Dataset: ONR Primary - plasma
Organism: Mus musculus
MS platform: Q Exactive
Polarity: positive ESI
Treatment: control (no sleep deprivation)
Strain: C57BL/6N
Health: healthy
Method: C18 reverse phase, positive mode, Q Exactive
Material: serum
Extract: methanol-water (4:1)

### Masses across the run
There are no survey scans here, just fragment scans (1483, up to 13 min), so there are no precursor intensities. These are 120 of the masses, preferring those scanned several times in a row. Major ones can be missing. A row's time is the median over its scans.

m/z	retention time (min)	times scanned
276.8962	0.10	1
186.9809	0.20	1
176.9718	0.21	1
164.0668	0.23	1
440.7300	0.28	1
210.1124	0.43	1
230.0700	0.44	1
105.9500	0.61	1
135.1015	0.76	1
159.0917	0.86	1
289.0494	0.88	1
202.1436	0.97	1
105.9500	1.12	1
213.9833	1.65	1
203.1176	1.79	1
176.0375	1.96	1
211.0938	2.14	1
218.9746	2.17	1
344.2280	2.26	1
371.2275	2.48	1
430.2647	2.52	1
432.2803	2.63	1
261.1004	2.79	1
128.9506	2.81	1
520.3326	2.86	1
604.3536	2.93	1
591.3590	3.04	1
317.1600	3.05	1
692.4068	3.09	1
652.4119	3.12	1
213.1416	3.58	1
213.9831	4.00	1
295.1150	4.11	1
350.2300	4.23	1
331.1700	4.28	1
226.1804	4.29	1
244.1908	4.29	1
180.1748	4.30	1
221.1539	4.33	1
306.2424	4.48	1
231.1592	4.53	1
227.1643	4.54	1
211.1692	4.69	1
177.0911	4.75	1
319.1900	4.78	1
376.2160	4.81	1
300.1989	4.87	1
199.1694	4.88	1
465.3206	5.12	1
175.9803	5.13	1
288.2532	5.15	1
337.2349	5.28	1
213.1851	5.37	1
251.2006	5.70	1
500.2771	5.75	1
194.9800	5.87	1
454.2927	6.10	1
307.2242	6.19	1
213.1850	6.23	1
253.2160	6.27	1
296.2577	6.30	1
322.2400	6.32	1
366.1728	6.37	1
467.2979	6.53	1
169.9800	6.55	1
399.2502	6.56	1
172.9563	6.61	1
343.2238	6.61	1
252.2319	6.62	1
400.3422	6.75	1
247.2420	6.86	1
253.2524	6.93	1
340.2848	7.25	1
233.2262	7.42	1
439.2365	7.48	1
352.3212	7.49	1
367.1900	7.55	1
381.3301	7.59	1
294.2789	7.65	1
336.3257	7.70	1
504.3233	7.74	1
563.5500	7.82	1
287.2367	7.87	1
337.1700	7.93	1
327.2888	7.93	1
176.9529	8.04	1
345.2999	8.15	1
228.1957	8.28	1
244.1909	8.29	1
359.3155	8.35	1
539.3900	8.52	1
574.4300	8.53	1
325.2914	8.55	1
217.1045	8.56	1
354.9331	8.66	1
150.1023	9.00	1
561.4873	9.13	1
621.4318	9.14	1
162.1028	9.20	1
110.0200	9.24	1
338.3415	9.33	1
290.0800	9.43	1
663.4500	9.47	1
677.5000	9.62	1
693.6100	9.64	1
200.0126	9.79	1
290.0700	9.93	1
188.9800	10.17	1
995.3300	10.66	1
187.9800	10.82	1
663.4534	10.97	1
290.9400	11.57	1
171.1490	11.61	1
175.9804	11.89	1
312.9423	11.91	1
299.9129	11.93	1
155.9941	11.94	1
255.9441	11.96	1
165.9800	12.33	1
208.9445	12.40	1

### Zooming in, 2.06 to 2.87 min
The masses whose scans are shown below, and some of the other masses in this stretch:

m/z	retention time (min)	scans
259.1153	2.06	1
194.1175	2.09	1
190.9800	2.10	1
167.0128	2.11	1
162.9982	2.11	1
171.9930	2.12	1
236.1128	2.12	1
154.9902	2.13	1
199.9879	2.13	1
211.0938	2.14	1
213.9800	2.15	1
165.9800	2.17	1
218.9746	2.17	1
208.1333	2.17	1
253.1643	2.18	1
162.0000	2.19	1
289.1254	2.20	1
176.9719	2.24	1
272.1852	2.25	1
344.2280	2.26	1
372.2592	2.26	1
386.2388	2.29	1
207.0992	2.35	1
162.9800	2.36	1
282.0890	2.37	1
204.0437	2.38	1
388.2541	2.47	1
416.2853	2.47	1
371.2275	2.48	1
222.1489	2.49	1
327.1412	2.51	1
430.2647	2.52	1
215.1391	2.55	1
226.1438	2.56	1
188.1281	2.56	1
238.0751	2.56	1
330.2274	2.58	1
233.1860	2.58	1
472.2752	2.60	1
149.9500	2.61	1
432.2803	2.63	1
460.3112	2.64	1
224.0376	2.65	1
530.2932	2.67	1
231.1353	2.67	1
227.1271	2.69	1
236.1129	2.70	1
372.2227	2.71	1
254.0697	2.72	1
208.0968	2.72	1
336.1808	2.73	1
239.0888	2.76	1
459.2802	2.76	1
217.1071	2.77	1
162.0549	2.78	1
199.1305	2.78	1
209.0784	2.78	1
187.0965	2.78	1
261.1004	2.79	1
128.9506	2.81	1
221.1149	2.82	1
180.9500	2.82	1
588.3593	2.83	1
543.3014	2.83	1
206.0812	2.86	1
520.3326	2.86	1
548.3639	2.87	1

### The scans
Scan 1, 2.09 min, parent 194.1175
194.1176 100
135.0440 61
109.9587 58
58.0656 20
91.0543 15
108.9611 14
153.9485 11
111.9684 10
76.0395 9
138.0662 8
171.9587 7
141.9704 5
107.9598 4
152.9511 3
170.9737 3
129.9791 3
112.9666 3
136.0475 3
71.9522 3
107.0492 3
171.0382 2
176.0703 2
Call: Ion C11H16NO2+, likely [M+H]+ of C11H15NO2; structure open.

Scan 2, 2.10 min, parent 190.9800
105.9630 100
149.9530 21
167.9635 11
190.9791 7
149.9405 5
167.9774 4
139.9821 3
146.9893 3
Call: Reads as inorganic or metal-containing ion. Estimated probability 0.80.

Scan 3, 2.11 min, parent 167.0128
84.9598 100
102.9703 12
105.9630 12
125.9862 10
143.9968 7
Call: Reads as inorganic or metal-containing ion. Estimated probability 0.80.

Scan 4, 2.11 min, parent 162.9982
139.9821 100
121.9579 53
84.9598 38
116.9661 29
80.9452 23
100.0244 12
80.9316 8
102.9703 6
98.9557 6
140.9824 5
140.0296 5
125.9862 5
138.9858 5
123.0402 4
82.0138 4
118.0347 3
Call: Reads as inorganic or metal-containing ion. Estimated probability 0.80.

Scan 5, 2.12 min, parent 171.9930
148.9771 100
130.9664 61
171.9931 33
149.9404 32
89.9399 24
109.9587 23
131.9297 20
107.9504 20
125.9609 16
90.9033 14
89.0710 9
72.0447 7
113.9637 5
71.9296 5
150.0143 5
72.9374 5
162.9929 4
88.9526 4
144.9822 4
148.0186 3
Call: Reads as inorganic or metal-containing ion. Estimated probability 0.80.

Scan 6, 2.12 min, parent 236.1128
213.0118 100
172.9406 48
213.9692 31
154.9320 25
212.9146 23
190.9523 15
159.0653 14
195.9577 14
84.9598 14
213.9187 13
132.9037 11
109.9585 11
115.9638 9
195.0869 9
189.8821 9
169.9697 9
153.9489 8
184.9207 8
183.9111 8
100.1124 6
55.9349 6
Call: Ion formula C9H18NO6+; adduct and structure open. This scan alone may not settle the call. Much of the strong signal is not assigned to this ion.

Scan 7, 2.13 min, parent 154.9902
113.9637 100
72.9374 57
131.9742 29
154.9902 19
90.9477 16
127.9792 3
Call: Reads as inorganic or metal-containing ion. Estimated probability 0.80.

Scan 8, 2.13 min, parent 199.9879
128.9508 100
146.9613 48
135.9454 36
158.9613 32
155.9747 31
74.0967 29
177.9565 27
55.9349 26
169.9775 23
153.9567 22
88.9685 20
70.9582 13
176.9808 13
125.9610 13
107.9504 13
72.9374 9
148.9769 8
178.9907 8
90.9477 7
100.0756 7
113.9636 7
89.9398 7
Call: Reads as inorganic or metal-containing ion. Estimated probability 0.80.

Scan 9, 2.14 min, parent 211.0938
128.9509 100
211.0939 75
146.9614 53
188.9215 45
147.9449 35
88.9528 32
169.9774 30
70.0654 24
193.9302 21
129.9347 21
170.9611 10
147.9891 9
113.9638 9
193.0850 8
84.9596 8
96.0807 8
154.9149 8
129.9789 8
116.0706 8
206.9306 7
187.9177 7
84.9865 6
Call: Reads as inorganic or metal-containing ion. Estimated probability 0.80.

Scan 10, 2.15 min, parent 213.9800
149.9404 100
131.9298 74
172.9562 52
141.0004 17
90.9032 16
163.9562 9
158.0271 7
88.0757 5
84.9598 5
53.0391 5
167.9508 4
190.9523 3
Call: Reads as inorganic or metal-containing ion. Estimated probability 0.80.

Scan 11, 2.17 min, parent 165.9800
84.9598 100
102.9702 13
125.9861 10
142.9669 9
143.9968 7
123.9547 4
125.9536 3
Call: Reads as inorganic or metal-containing ion. Estimated probability 0.80.

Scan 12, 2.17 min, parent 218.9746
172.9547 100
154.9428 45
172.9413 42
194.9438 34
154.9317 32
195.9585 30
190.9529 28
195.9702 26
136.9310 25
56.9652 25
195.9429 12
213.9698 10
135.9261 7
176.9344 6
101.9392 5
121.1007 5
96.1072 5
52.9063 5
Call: Reads as inorganic or metal-containing ion. Estimated probability 0.80.

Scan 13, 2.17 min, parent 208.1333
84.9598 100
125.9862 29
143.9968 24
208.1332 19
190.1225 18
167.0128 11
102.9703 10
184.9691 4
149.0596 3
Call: Best ion formula, uncertain: C12H18NO2+. Another ion of the same compound would help confirm this. Much of the strong signal is not assigned to this ion.

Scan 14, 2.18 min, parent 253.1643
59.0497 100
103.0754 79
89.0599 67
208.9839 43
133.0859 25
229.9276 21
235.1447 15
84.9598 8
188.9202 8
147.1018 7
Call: [M+H]+ of C11H24O6, probably 2,5,8,11,14-Pentaoxahexadecan-16-ol, COCCOCCOCCOCCOCCO. Estimated probability 0.90. Class: Organooxygen compounds.
Peak assignments: 147.1018 C7H15O3+ (*CCOCCOCCOC) | 133.0859 C6H13O3+ | 103.0754 C5H11O2+ (*CCOCCOC) | 89.0599 C4H9O2+ | 59.0497 C3H7O+
Chance of each structure for C11H24O6 [M+H]+: 2,5,8,11,14-Pentaoxahexadecan-16-ol, COCCOCCOCCOCCOCCO 0.90 | something else 0.10

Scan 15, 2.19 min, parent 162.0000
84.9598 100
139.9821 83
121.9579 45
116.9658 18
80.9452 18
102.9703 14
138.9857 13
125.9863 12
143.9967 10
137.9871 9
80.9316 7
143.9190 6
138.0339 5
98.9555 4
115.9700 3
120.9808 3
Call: Reads as inorganic or metal-containing ion. Estimated probability 0.80.

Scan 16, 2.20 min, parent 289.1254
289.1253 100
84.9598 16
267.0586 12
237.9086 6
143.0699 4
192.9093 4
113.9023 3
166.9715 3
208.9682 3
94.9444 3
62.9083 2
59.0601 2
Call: Ion formula C11H22NaO7+; adduct and structure open. Another ion of the same compound would help confirm this.

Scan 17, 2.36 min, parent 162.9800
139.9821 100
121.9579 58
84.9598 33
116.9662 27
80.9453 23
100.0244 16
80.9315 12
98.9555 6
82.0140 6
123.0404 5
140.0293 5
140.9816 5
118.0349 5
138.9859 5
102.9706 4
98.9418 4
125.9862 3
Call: Reads as inorganic or metal-containing ion. Estimated probability 0.80.

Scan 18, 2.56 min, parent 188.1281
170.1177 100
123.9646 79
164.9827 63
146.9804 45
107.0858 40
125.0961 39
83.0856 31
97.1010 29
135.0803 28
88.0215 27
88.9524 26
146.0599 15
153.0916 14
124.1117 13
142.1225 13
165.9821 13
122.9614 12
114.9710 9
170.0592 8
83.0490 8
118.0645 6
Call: Ion formula C9H18NO3+; adduct and structure open. Estimated probability 0.95.
Peak assignments: 170.1177 C9H16NO2+ loss of H2O | 153.0916 C9H13O2+ loss of H2O + NH3 | 142.1225 C8H16NO+ loss of CH2O2 | 135.0803 C9H11O+ loss of 2 H2O + NH3 | 125.0961 C8H13O+ loss of CH5NO2 | 124.1117 C8H14N+ loss of CH2O2 + H2O | 118.0645 C8H8N+ | 107.0858 C8H11+ | 97.1010 C7H13+ loss of C2H5NO3 | 83.0856 C6H11+ | 83.0490 C5H7O+
Chance of each structure for C9H17NO3 [M+H]+: 9-amino-9-oxononanoic acid, NC(=O)CCCCCCCC(=O)O 0.20 | something else 0.80

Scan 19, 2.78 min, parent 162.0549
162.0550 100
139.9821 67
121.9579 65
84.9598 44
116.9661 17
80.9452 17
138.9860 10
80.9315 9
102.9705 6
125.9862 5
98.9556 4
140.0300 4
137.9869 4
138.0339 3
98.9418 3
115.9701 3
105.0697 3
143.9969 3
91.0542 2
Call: Likely magnesium adduct ion: MgC3H12N3OS+. Estimated probability 0.56.

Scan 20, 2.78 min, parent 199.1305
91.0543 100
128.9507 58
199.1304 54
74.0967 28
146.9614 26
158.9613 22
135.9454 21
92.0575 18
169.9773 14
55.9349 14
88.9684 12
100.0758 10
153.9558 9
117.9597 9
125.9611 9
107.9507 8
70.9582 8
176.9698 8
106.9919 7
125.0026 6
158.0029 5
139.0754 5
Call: Best ion formula, uncertain: C14H16N+. What was isolated is the M+1 isotope of that ion.

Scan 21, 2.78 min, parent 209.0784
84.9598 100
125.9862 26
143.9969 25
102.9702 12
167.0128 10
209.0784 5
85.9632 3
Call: Best ion formula, uncertain: C9H14NaO4+. Another ion of the same compound would help confirm this. Much of the strong signal is not assigned to this ion.

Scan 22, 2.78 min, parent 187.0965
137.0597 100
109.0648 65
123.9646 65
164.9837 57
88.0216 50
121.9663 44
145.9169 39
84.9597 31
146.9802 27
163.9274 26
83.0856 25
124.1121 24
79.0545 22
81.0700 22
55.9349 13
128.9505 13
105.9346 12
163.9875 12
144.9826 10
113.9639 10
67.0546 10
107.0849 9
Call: Ion C9H15O4+, likely [M+H]+ of C9H14O4; structure open. Much of the strong signal is not assigned to this ion.

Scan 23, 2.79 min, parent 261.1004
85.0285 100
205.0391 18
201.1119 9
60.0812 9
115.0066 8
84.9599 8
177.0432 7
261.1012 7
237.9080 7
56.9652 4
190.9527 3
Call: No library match. No confident formula. Mass differences fit C4H8 to 205.0391. By mass alone: 85.0285 C4H5O2+, 60.0812 C3H10N+. Possible markers: 85.0285 (the acylcarnitine marker).

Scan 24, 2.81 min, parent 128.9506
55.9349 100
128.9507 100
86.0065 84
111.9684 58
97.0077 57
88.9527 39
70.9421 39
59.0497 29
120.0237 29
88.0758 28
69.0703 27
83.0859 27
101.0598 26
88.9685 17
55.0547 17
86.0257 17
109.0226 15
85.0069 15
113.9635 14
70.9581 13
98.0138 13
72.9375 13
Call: Best ion formula, uncertain: C2H3Cl2O2+. The call may need more than this one scan. Much of the strong signal is not assigned to this ion.

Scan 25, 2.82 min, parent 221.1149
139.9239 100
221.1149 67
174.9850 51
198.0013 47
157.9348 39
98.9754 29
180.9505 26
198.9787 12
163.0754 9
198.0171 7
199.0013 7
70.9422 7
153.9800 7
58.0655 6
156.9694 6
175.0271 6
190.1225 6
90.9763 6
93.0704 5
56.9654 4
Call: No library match. No confident formula. By mass alone: 93.0704 C7H9+, 58.0655 C3H8N+.

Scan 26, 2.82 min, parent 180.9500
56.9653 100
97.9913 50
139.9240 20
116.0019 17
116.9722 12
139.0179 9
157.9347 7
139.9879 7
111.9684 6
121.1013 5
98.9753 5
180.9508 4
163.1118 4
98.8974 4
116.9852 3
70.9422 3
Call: Reads as inorganic or metal-containing ion. Estimated probability 0.80.

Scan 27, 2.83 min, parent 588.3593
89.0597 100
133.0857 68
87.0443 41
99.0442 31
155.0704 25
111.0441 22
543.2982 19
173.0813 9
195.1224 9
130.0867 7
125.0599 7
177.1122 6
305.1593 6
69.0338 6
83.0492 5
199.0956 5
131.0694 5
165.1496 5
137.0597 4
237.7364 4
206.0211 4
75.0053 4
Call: Ion C26H54NO13+, likely [M+NH4]+ of C26H50O13; structure open. Estimated probability 0.85.
Peak assignments: 305.1593 C14H25O7+ | 199.0956 C10H15O4+ | 195.1224 C8H19O5+ | 177.1122 C8H17O4+ | 173.0813 C8H13O4+ | 155.0704 C8H11O3+ | 137.0597 C8H9O2+ | 133.0857 C6H13O3+ | 131.0694 C6H11O3+ | 125.0599 C7H9O2+ | 111.0441 C6H7O2+ | 99.0442 C5H7O2+ | 89.0597 C4H9O2+ | 87.0443 C4H7O2+ | 83.0492 C5H7O+ | 69.0338 C4H5O+

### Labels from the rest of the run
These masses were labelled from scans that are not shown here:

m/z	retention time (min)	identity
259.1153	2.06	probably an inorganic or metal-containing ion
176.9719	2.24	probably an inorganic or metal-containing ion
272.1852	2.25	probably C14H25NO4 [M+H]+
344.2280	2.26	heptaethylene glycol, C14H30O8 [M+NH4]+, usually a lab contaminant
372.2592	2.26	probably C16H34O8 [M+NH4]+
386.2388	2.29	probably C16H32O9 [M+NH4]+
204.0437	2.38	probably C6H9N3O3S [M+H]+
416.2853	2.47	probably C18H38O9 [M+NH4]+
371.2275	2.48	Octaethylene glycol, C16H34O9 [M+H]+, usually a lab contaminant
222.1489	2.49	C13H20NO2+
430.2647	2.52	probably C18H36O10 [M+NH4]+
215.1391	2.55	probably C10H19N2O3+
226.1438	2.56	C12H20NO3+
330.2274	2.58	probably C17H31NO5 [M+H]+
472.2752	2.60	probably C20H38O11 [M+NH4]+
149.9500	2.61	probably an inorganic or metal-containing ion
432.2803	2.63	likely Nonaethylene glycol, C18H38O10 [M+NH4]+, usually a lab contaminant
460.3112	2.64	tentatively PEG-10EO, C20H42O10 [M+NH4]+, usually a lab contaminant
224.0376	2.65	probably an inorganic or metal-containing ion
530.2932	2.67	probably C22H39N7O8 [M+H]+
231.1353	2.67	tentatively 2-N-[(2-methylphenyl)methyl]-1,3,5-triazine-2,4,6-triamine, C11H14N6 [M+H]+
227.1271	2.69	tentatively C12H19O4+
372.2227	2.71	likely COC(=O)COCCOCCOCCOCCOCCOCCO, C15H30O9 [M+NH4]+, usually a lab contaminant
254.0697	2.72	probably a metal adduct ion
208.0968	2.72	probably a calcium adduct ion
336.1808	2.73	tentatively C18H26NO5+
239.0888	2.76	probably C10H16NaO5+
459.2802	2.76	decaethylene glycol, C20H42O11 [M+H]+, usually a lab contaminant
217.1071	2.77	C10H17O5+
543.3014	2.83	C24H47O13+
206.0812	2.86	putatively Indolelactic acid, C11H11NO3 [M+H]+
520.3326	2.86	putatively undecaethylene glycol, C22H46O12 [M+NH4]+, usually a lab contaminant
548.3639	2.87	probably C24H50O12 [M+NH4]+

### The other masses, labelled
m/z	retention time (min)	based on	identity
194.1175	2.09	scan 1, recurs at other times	probably C11H15NO2 [M+H]+ (perhaps background, or a peak's tail)
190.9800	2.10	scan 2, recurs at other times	probably an inorganic or metal-containing ion (perhaps background, or a peak's tail)
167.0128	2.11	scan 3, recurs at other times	probably an inorganic or metal-containing ion (perhaps background, or a peak's tail)
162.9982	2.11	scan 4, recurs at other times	probably an inorganic or metal-containing ion (perhaps background, or a peak's tail)
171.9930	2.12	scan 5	probably an inorganic or metal-containing ion
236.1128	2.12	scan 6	probably C9H18NO6+ (the spectrum may be mixed)
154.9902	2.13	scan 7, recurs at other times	probably an inorganic or metal-containing ion (perhaps background, or a peak's tail)
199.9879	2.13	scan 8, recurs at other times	probably an inorganic or metal-containing ion (perhaps background, or a peak's tail)
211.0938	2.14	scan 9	probably an inorganic or metal-containing ion
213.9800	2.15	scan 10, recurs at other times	probably an inorganic or metal-containing ion (perhaps background, or a peak's tail)
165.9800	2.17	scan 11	probably an inorganic or metal-containing ion
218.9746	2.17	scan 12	probably an inorganic or metal-containing ion
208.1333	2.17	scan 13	tentatively C12H18NO2+ (the spectrum may be mixed)
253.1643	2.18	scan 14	likely 2,5,8,11,14-Pentaoxahexadecan-16-ol, C11H24O6 [M+H]+, usually a lab contaminant
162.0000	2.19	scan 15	probably an inorganic or metal-containing ion
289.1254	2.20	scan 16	probably C11H22NaO7+
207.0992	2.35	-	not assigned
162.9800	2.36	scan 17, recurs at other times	probably an inorganic or metal-containing ion (perhaps background, or a peak's tail)
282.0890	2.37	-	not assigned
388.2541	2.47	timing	probably [M+NH4]+ of the molecule that gives 371.2275 (Octaethylene glycol), usually a lab contaminant
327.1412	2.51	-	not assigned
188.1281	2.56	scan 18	C9H18NO3+
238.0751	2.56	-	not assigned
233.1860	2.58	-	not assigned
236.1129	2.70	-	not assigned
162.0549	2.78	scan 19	probably a magnesium adduct ion
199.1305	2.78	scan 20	perhaps an isotope peak of C14H16N+
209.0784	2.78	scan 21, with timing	probably [M+Na]+ of the molecule that gives 187.0965 (C9H14O4)
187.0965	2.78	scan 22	probably C9H14O4 [M+H]+ (the spectrum may be mixed)
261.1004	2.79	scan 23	not assigned
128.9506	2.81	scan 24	tentatively C2H3Cl2O2+ (the spectrum may be mixed)
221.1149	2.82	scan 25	not assigned
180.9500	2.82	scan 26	probably an inorganic or metal-containing ion
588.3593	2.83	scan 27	probably C26H50O13 [M+NH4]+

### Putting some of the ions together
- At 2.48 min, 2 masses probably come from one molecule, Octaethylene glycol (C16H34O9), usually a lab contaminant: 371.2275 [M+H]+ and 388.2541 [M+NH4]+.
- At 2.78 min, 2 masses probably come from one molecule, C9H14O4: 187.0965 [M+H]+ and 209.0784 [M+Na]+.